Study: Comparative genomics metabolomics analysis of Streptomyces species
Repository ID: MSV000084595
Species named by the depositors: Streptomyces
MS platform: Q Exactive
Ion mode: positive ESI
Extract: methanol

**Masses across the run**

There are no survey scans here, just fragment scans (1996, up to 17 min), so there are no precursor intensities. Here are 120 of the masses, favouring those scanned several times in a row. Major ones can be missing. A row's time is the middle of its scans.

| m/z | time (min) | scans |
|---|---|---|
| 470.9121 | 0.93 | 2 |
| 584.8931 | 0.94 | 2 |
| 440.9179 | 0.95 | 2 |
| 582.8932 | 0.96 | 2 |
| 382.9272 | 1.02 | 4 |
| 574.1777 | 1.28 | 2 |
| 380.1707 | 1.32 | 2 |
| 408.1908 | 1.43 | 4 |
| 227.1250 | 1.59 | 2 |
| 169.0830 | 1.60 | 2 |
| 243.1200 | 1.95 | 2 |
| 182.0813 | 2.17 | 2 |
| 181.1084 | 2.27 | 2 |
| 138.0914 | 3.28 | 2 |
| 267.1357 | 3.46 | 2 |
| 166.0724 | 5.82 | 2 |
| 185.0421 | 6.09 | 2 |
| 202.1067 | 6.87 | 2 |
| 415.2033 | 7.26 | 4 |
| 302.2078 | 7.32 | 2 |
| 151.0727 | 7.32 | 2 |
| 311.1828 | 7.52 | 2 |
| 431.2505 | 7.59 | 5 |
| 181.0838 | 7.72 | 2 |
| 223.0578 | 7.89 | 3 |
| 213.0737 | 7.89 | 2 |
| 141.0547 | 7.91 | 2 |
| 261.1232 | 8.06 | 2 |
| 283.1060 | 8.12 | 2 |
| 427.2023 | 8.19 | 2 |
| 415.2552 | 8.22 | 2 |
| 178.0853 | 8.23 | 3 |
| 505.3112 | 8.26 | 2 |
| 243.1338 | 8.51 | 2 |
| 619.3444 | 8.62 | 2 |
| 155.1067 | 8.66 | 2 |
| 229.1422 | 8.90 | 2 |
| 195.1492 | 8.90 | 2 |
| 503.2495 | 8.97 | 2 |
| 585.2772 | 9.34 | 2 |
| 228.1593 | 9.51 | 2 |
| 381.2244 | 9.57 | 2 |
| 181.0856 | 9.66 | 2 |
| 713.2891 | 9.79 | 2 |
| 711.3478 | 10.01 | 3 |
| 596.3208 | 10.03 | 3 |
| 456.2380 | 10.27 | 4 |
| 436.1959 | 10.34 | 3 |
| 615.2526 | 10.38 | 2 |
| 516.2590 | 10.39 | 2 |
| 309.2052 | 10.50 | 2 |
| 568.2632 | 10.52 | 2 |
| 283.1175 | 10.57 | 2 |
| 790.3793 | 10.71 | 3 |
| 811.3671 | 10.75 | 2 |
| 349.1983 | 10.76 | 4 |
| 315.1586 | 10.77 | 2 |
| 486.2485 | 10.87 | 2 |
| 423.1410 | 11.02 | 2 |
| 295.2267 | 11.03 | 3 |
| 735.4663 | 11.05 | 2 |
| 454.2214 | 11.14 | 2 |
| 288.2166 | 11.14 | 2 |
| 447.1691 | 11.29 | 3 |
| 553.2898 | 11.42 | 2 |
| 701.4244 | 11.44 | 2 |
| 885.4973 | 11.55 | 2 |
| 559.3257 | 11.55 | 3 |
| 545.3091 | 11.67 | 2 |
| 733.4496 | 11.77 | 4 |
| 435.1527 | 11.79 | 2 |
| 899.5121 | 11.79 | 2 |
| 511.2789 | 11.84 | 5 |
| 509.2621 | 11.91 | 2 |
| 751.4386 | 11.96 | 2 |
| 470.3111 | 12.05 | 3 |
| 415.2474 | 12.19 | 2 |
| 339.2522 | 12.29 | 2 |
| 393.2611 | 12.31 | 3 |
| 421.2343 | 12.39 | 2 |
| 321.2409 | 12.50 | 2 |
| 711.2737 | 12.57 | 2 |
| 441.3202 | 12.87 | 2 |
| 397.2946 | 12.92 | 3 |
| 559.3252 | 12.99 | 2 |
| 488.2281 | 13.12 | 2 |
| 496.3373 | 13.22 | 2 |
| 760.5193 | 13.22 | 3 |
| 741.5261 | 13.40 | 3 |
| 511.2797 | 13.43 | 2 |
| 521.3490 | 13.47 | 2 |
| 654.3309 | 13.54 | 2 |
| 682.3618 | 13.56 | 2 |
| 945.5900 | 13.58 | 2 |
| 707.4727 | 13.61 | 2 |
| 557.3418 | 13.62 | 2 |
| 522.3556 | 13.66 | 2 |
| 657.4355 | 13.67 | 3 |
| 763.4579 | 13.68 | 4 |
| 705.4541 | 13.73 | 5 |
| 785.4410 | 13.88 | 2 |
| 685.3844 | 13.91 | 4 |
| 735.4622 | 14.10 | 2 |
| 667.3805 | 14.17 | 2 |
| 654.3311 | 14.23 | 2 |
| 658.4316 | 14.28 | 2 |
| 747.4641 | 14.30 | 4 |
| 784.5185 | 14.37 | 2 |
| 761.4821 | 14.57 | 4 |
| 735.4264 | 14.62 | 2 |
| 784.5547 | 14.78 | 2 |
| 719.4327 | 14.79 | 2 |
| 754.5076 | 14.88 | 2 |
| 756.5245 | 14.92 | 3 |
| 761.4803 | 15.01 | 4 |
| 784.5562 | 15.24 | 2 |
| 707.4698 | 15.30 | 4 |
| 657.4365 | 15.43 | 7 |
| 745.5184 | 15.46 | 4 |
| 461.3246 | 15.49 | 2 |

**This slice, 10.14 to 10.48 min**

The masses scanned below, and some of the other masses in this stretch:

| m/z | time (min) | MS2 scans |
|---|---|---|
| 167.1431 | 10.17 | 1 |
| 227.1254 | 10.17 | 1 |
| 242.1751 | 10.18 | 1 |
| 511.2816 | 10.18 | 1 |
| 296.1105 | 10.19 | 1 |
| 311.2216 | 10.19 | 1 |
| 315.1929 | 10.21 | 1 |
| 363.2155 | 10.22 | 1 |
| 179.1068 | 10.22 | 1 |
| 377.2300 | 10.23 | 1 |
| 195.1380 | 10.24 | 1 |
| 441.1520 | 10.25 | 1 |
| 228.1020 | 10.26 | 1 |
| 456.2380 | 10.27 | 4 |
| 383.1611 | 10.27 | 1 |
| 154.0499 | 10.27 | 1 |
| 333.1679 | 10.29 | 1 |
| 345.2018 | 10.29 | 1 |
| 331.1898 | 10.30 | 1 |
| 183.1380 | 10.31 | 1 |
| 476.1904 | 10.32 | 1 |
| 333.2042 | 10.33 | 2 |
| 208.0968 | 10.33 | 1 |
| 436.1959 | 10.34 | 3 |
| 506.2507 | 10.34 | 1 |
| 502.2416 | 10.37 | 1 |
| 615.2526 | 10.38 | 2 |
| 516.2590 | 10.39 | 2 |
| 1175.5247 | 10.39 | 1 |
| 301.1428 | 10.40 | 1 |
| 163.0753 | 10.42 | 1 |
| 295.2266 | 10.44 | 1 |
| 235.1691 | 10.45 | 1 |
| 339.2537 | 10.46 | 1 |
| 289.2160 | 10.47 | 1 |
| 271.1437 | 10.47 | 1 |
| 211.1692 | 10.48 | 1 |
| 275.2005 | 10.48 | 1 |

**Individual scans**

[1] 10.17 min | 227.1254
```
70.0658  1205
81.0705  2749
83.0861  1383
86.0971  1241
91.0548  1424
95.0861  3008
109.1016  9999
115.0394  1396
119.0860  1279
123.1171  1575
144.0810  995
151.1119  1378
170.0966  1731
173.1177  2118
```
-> Fragments with one fitting formula: 173.1177 C9H17O3+, 144.0810 C10H10N+, 86.0971 C5H12N+, 83.0861 C6H11+, 70.0658 C4H8N+. No confident formula. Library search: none.

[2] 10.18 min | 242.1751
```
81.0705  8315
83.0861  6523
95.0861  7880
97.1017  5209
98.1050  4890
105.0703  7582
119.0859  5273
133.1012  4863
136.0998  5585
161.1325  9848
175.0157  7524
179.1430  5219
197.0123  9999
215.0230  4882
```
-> Tentative composition C13H24NO3+.
Peaks: 81.0705 C6H9+; 83.0861 C6H11+; 95.0861 C7H11+; 97.1017 C7H13+; 105.0703 C8H9+; 119.0859 C9H11+; 133.1012 C10H13+; 161.1325 C12H17+; 179.1430 C12H19O+ (loss of CH5NO2)

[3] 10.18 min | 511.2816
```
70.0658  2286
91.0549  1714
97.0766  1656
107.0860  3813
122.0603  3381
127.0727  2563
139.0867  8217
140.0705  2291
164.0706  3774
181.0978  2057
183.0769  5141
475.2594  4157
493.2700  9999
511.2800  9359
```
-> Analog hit: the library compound | CC(=O)C1C(C)CC2C1C=CC1C3CC=CC(=O)NCCCc4[nH]c(O)c(c4O)C(=O)C=CC3CC12 | [M+H]+ | delta +18.0106 | +H2O. Ion formula C29H39N2O6+. The scaffold is a hypothesis.
Peaks: 70.0658 C4H8N+; 91.0549 C7H7+; 97.0766 C5H9N2+; 107.0860 C8H11+; 122.0603 C7H8NO+; 139.0867 C7H11N2O+; 140.0705 C7H10NO2+; 164.0706 C9H10NO2+; 181.0978 C9H13N2O2+; 183.0769 C8H11N2O3+; 475.2594 C29H35N2O4+ (loss of 2 H2O); 493.2700 C29H37N2O5+ (loss of H2O); 511.2800 C29H39N2O6+ precursor

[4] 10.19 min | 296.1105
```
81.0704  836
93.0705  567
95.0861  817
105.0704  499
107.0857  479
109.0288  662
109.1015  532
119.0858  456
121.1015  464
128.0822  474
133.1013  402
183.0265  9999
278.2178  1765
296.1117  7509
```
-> Tentative composition C12H19NNaO6+. Another ion of the same compound would help confirm this.
Peaks: 81.0704 C6H9+; 93.0705 C7H9+; 95.0861 C7H11+; 105.0704 C8H9+; 107.0857 C8H11+; 109.0288 C6H5O2+; 109.1015 C8H13+; 119.0858 C9H11+; 121.1015 C9H13+; 133.1013 C10H13+; 183.0265 C6H8NaO5+; 296.1117 C12H19NNaO6+ precursor

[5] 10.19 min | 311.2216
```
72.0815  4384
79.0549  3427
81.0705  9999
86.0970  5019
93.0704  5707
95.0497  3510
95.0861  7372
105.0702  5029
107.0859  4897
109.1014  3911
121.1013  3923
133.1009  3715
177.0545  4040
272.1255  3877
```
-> Fragments with one fitting formula: 133.1009 C10H13+, 121.1013 C9H13+, 109.1014 C8H13+, 107.0859 C8H11+, 105.0702 C8H9+, 95.0861 C7H11+, 95.0497 C6H7O+, 93.0704 C7H9+, 86.0970 C5H12N+, 81.0705 C6H9+, 79.0549 C6H7+. Commonly read as 86.0970 (leucine or isoleucine immonium), though other structures fit. No confident formula. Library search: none.

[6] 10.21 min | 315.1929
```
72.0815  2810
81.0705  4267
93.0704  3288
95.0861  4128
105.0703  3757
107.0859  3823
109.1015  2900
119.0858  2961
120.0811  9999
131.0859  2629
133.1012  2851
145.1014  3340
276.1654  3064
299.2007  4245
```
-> Fragments with one fitting formula: 145.1014 C11H13+, 133.1012 C10H13+, 131.0859 C10H11+, 120.0811 C8H10N+, 119.0858 C9H11+, 109.1015 C8H13+, 107.0859 C8H11+, 105.0703 C8H9+, 95.0861 C7H11+, 93.0704 C7H9+, 81.0705 C6H9+. Commonly read as 120.0811 (phenylalanine immonium), though other structures fit. No confident formula. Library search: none.

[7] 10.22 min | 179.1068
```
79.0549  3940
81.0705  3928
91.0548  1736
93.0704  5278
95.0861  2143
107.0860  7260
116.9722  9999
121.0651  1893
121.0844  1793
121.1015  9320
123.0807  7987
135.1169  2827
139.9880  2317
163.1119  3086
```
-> Ion formula C11H15O2+; adduct and structure open.
Peaks: 79.0549 C6H7+; 81.0705 C6H9+ (loss of C5H6O2); 91.0548 C7H7+ (loss of C4H8O2); 93.0704 C7H9+ (loss of C4H6O2); 95.0861 C7H11+ (loss of C4H4O2); 107.0860 C8H11+ (loss of C3H4O2); 121.0651 C8H9O+ (loss of C3H6O); 121.1015 C9H13+ (loss of C2H2O2); 123.0807 C8H11O+ (loss of C3H4O); 135.1169 C10H15+ (loss of CO2)

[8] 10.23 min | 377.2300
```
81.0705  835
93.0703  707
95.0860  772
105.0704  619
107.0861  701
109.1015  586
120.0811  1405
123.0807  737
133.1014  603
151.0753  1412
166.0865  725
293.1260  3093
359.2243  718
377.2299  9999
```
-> Fragments with one fitting formula: 133.1014 C10H13+, 123.0807 C8H11O+, 120.0811 C8H10N+, 109.1015 C8H13+, 107.0861 C8H11+, 105.0704 C8H9+, 95.0860 C7H11+, 93.0703 C7H9+, 81.0705 C6H9+. Commonly read as 120.0811 (phenylalanine immonium), though other structures fit. No confident formula. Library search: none.

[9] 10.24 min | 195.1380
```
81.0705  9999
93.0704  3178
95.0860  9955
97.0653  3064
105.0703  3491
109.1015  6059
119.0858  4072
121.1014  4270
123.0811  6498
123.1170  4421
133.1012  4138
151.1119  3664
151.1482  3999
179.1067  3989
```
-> Losses from the precursor: CO2 to 151.1482. Fragments with one fitting formula: 151.1482 C11H19+, 151.1119 C10H15O+, 133.1012 C10H13+, 123.1170 C9H15+, 123.0811 C8H11O+, 121.1014 C9H13+, 119.0858 C9H11+, 109.1015 C8H13+, 105.0703 C8H9+, 97.0653 C6H9O+, 95.0860 C7H11+, 93.0704 C7H9+, 81.0705 C6H9+. No confident formula. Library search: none.

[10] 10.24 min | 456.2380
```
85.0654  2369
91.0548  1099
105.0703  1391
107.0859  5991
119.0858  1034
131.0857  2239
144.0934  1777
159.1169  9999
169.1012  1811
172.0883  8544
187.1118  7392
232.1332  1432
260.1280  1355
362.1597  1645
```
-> Tentative composition C26H34NO6+.
Peaks: 85.0654 C5H9O+; 91.0548 C7H7+; 105.0703 C8H9+; 107.0859 C8H11+; 119.0858 C9H11+; 131.0857 C10H11+; 144.0934 C11H12+•; 159.1169 C12H15+; 169.1012 C13H13+; 172.0883 C12H12O+•; 187.1118 C13H15O+; 232.1332 C14H18NO2+; 260.1280 C15H18NO3+; 362.1597 C19H24NO6+ (loss of C7H10)

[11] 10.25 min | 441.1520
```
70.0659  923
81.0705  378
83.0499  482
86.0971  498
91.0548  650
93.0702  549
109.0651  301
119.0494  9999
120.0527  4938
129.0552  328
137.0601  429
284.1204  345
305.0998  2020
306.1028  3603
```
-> C22H26NaO8+; most likely C22H26O8 as [M+Na]+. No structure assigned. Class: Benzene and substituted derivatives.
Peaks: 83.0499 C5H7O+; 91.0548 C7H7+; 93.0702 C7H9+; 119.0494 C8H7O+; 137.0601 C8H9O2+; 305.0998 C14H18NaO6+

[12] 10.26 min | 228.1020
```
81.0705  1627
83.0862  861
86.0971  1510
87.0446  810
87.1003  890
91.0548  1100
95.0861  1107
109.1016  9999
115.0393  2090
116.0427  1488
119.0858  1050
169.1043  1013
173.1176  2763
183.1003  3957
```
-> Tentative composition C14H14NO2+. This scan alone may not settle the call.

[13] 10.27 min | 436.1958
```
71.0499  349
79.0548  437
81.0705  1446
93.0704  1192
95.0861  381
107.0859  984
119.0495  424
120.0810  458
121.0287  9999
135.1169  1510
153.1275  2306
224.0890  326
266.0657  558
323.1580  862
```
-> Ion formula C22H30NO8+; adduct and structure open. Class: Carboxylic acids and derivatives.
Peaks: 79.0548 C6H7+; 81.0705 C6H9+; 93.0704 C7H9+; 107.0859 C8H11+; 119.0495 C8H7O+; 120.0810 C8H10N+; 121.0287 C7H5O2+; 135.1169 C10H15+; 153.1275 C10H17O+; 266.0657 C12H12NO6+

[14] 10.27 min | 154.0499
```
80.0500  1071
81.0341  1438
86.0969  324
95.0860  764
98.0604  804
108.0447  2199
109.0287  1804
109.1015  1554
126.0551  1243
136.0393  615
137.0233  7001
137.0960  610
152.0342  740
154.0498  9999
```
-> C7H8NO3+; most likely C7H7NO3 as [M+H]+. No structure assigned.
Peaks: 80.0500 C5H6N+ (loss of C2H2O3); 81.0341 C5H5O+ (loss of C2H3NO2); 98.0604 C5H8NO+ (loss of C2O2); 108.0447 C6H6NO+ (loss of CH2O2); 109.0287 C6H5O2+ (loss of CH3NO); 126.0551 C6H8NO2+ (loss of CO); 136.0393 C7H6NO2+ (loss of H2O); 137.0233 C7H5O3+ (loss of NH3); 154.0498 C7H8NO3+ precursor

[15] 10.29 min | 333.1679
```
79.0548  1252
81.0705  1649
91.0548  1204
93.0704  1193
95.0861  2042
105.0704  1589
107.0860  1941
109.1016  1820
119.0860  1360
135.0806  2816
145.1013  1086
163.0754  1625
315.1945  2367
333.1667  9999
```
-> Fragments with one fitting formula: 145.1013 C11H13+, 135.0806 C9H11O+, 119.0860 C9H11+, 109.1016 C8H13+, 107.0860 C8H11+, 105.0704 C8H9+, 95.0861 C7H11+, 93.0704 C7H9+, 91.0548 C7H7+, 81.0705 C6H9+, 79.0548 C6H7+. Commonly read as 91.0548 (benzyl or tropylium), though other structures fit. No confident formula. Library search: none.

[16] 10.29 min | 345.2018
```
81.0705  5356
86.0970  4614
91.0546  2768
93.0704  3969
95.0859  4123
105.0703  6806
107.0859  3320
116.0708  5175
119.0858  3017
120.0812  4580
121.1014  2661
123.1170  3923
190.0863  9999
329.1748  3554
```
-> Fragments with one fitting formula: 123.1170 C9H15+, 121.1014 C9H13+, 120.0812 C8H10N+, 119.0858 C9H11+, 116.0708 C5H10NO2+, 107.0859 C8H11+, 105.0703 C8H9+, 95.0859 C7H11+, 93.0704 C7H9+, 91.0546 C7H7+, 86.0970 C5H12N+, 81.0705 C6H9+. Commonly read as 120.0812 (phenylalanine immonium), 91.0546 (benzyl or tropylium), 86.0970 (leucine or isoleucine immonium), though other structures fit. Formula candidates: C16H29N2O6+, score 0.44. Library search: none.

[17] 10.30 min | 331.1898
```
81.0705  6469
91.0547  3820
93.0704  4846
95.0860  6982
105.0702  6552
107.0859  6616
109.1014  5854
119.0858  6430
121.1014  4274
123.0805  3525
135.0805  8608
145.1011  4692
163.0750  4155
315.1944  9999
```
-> Fragments with one fitting formula: 145.1011 C11H13+, 135.0805 C9H11O+, 123.0805 C8H11O+, 121.1014 C9H13+, 119.0858 C9H11+, 109.1014 C8H13+, 107.0859 C8H11+, 105.0702 C8H9+, 95.0860 C7H11+, 93.0704 C7H9+, 91.0547 C7H7+, 81.0705 C6H9+. Commonly read as 91.0547 (benzyl or tropylium), though other structures fit. No confident formula. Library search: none.

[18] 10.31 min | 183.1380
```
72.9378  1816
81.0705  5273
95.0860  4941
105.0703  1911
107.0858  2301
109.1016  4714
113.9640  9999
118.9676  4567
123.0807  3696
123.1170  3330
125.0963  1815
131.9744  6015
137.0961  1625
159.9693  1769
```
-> C11H19O2+; most likely C11H18O2 as [M+H]+. No structure assigned.
Peaks: 81.0705 C6H9+; 95.0860 C7H11+ (loss of C4H8O2); 105.0703 C8H9+; 107.0858 C8H11+ (loss of C3H8O2); 109.1016 C8H13+ (loss of C3H6O2); 123.0807 C8H11O+ (loss of C3H8O); 123.1170 C9H15+ (loss of C2H4O2); 125.0963 C8H13O+ (loss of C3H6O); 137.0961 C9H13O+ (loss of C2H6O)

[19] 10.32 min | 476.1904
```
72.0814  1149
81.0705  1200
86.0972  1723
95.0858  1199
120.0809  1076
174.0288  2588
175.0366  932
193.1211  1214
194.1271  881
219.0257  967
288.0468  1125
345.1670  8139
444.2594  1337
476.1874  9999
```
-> C22H31NNaO9+; most likely C22H31NO9 as [M+Na]+. No structure assigned.
Peaks: 72.0814 C4H10N+; 81.0705 C6H9+; 86.0972 C5H12N+; 95.0858 C7H11+; 120.0809 C8H10N+; 174.0288 C8H7NaO3+•; 175.0366 C8H8NaO3+; 193.1211 C10H18NaO2+; 345.1670 C18H26NaO5+; 476.1874 C22H31NNaO9+ precursor

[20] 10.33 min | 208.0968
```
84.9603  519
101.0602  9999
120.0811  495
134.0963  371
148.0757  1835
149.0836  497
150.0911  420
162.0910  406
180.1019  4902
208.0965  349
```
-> Ion formula C11H14NO3+; adduct and structure open.
Peaks: 101.0602 C5H9O2+; 120.0811 C8H10N+ (loss of C3H4O3); 148.0757 C9H10NO+ (loss of C2H4O2); 150.0911 C9H12NO+ (loss of C2H2O2); 162.0910 C10H12NO+ (loss of CH2O2); 180.1019 C10H14NO2+ (loss of CO); 208.0965 C11H14NO3+ precursor

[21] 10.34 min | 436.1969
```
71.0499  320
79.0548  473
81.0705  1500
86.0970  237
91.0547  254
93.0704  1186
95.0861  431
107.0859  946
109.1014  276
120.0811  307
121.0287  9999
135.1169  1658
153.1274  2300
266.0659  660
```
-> Ion formula C22H30NO8+; adduct and structure open. Class: Carboxylic acids and derivatives.
Peaks: 79.0548 C6H7+; 81.0705 C6H9+; 93.0704 C7H9+; 95.0861 C7H11+; 107.0859 C8H11+; 121.0287 C7H5O2+; 135.1169 C10H15+; 153.1274 C10H17O+; 266.0659 C12H12NO6+

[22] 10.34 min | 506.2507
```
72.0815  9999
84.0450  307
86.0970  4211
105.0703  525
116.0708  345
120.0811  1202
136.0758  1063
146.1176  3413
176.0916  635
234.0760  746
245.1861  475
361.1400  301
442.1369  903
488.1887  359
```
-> Fragments with one fitting formula: 146.1176 C7H16NO2+, 136.0758 C8H10NO+, 120.0811 C8H10N+, 105.0703 C8H9+, 86.0970 C5H12N+, 72.0815 C4H10N+. Commonly read as 86.0970 (leucine or isoleucine immonium), though other structures fit. No confident formula. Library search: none.

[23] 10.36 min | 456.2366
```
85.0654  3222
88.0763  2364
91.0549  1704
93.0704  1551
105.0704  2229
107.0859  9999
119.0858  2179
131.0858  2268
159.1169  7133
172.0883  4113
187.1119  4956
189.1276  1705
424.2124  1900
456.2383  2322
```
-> Ion formula C26H34NO6+; adduct and structure open.
Possible structures for C26H33NO6 [M+H]+ (probability): COC1C=CC=CC=CCC(O)C(C)C(O)C(C)=CCCC2=CC(=O)C=C(NC(=O)C1)C2=O 0.14; not listed 0.86
Peaks: 85.0654 C5H9O+; 88.0763 C4H10NO+; 91.0549 C7H7+; 93.0704 C7H9+; 105.0704 C8H9+; 107.0859 C8H11+; 119.0858 C9H11+; 131.0858 C10H11+; 159.1169 C12H15+; 172.0883 C12H12O+•; 187.1119 C13H15O+; 189.1276 C13H17O+; 424.2124 C25H30NO5+ (loss of CH4O); 456.2383 C26H34NO6+ precursor

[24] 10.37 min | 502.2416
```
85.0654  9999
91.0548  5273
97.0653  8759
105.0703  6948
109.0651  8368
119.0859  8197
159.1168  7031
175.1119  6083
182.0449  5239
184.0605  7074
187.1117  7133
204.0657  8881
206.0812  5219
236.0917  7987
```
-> Tentative composition C27H36NO8+. Another ion of the same compound would help confirm this.
Peaks: 85.0654 C5H9O+; 91.0548 C7H7+; 97.0653 C6H9O+; 105.0703 C8H9+; 109.0651 C7H9O+; 119.0859 C9H11+; 159.1168 C12H15+; 175.1119 C12H15O+; 182.0449 C8H8NO4+; 184.0605 C8H10NO4+; 187.1117 C13H15O+; 204.0657 C11H10NO3+; 206.0812 C11H12NO3+; 236.0917 C12H14NO4+

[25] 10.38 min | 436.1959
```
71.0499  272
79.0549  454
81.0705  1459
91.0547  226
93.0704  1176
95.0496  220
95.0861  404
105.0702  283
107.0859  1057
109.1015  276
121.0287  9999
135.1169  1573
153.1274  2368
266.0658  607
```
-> Ion formula C22H30NO8+; adduct and structure open. Class: Carboxylic acids and derivatives.
Peaks: 79.0549 C6H7+; 81.0705 C6H9+; 93.0704 C7H9+; 95.0861 C7H11+; 107.0859 C8H11+; 121.0287 C7H5O2+; 135.1169 C10H15+; 153.1274 C10H17O+; 266.0658 C12H12NO6+

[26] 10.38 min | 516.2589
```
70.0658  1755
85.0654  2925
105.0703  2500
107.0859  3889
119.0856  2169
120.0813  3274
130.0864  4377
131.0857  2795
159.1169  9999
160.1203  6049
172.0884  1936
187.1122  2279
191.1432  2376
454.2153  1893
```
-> Ion formula C28H38NO8+; adduct and structure open.
Peaks: 70.0658 C4H8N+; 85.0654 C5H9O+; 105.0703 C8H9+; 107.0859 C8H11+; 119.0856 C9H11+; 120.0813 C8H10N+; 130.0864 C6H12NO2+; 131.0857 C10H11+; 159.1169 C12H15+; 172.0884 C12H12O+•; 187.1122 C13H15O+; 191.1432 C13H19O+

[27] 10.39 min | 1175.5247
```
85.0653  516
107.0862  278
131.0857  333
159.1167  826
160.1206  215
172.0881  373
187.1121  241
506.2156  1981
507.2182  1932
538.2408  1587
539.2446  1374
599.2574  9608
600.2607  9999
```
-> Tentative composition C58H80N4NaO20+. Another ion of the same compound would help confirm this. Some main peaks are unassigned, so the spectrum may be mixed.

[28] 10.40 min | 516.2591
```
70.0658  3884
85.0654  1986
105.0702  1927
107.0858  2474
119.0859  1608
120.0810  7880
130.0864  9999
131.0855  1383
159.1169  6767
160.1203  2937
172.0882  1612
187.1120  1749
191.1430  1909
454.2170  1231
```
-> Ion formula C28H38NO8+; adduct and structure open.
Peaks: 70.0658 C4H8N+; 85.0654 C5H9O+; 105.0702 C8H9+; 107.0858 C8H11+; 119.0859 C9H11+; 120.0810 C8H10N+; 130.0864 C6H12NO2+; 131.0855 C10H11+; 159.1169 C12H15+; 172.0882 C12H12O+•; 187.1120 C13H15O+; 191.1430 C13H19O+

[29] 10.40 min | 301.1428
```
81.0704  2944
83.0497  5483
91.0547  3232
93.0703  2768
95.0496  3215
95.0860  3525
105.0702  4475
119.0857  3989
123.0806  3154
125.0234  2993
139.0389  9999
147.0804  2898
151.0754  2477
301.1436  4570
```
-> Precursor ion composition C18H21O4+; no structure assigned.
Peaks: 81.0704 C6H9+; 83.0497 C5H7O+; 91.0547 C7H7+; 93.0703 C7H9+; 95.0496 C6H7O+; 95.0860 C7H11+; 105.0702 C8H9+; 119.0857 C9H11+; 123.0806 C8H11O+; 125.0234 C6H5O3+; 139.0389 C7H7O3+; 147.0804 C10H11O+; 151.0754 C9H11O2+; 301.1436 C18H21O4+ precursor

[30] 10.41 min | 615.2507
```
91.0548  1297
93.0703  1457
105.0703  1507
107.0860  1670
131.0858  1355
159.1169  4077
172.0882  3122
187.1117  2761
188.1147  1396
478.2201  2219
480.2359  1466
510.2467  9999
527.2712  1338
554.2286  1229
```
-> Fragments with one fitting formula: 159.1169 C12H15+, 131.0858 C10H11+, 107.0860 C8H11+, 105.0703 C8H9+, 93.0703 C7H9+, 91.0548 C7H7+. Formula candidates: C26H39N4O13+, score 0.17. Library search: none.

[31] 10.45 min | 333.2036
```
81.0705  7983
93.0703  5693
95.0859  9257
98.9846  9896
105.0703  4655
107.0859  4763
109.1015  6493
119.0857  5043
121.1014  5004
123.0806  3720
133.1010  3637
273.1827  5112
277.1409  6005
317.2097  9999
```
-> Ion formula C18H30NaO4+; adduct and structure open. Another ion of the same compound would help confirm this.
Peaks: 81.0705 C6H9+; 93.0703 C7H9+; 95.0859 C7H11+; 105.0703 C8H9+; 107.0859 C8H11+; 109.1015 C8H13+; 119.0857 C9H11+; 121.1014 C9H13+; 123.0806 C8H11O+; 133.1010 C10H13+; 273.1827 C16H26NaO2+ (loss of C2H4O2); 277.1409 C14H22NaO4+ (loss of C4H8)

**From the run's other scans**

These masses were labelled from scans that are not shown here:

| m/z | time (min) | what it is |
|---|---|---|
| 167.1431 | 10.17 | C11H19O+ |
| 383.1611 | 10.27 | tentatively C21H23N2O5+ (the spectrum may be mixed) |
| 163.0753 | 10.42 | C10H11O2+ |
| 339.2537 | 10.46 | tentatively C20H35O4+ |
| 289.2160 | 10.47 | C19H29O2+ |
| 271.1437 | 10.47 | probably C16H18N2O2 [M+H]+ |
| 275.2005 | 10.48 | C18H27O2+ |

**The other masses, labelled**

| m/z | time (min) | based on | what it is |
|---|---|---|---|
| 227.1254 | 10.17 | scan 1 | unknown |
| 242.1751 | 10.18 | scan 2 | tentatively C13H24NO3+ |
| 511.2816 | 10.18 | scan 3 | C29H39N2O6+ |
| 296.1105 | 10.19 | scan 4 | tentatively C12H19NNaO6+ |
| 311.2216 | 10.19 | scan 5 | unknown |
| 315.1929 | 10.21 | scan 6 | unknown |
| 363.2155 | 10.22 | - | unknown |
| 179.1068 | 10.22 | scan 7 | C11H15O2+ |
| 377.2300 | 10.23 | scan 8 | unknown |
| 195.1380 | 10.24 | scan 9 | unknown |
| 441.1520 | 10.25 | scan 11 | probably C22H26O8 [M+Na]+ |
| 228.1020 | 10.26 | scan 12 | tentatively C14H14NO2+ |
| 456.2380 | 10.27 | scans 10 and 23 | tentatively C26H34NO6+ |
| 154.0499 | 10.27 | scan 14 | probably C7H7NO3 [M+H]+ |
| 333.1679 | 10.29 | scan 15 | unknown |
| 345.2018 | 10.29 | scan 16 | unknown |
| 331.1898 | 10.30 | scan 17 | unknown |
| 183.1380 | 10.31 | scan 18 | probably C11H18O2 [M+H]+ |
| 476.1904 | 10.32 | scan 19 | probably C22H31NO9 [M+Na]+ |
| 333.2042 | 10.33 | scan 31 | probably C18H30NaO4+ |
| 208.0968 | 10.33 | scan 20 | C11H14NO3+ |
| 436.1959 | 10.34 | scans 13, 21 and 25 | C22H30NO8+ |
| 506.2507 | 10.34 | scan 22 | unknown |
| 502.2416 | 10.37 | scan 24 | tentatively C27H36NO8+ |
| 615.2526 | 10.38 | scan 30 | unknown |
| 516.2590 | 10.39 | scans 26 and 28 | C28H38NO8+ |
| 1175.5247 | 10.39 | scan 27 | tentatively C58H80N4NaO20+ (the spectrum may be mixed) |
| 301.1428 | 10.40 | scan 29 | C18H21O4+ |
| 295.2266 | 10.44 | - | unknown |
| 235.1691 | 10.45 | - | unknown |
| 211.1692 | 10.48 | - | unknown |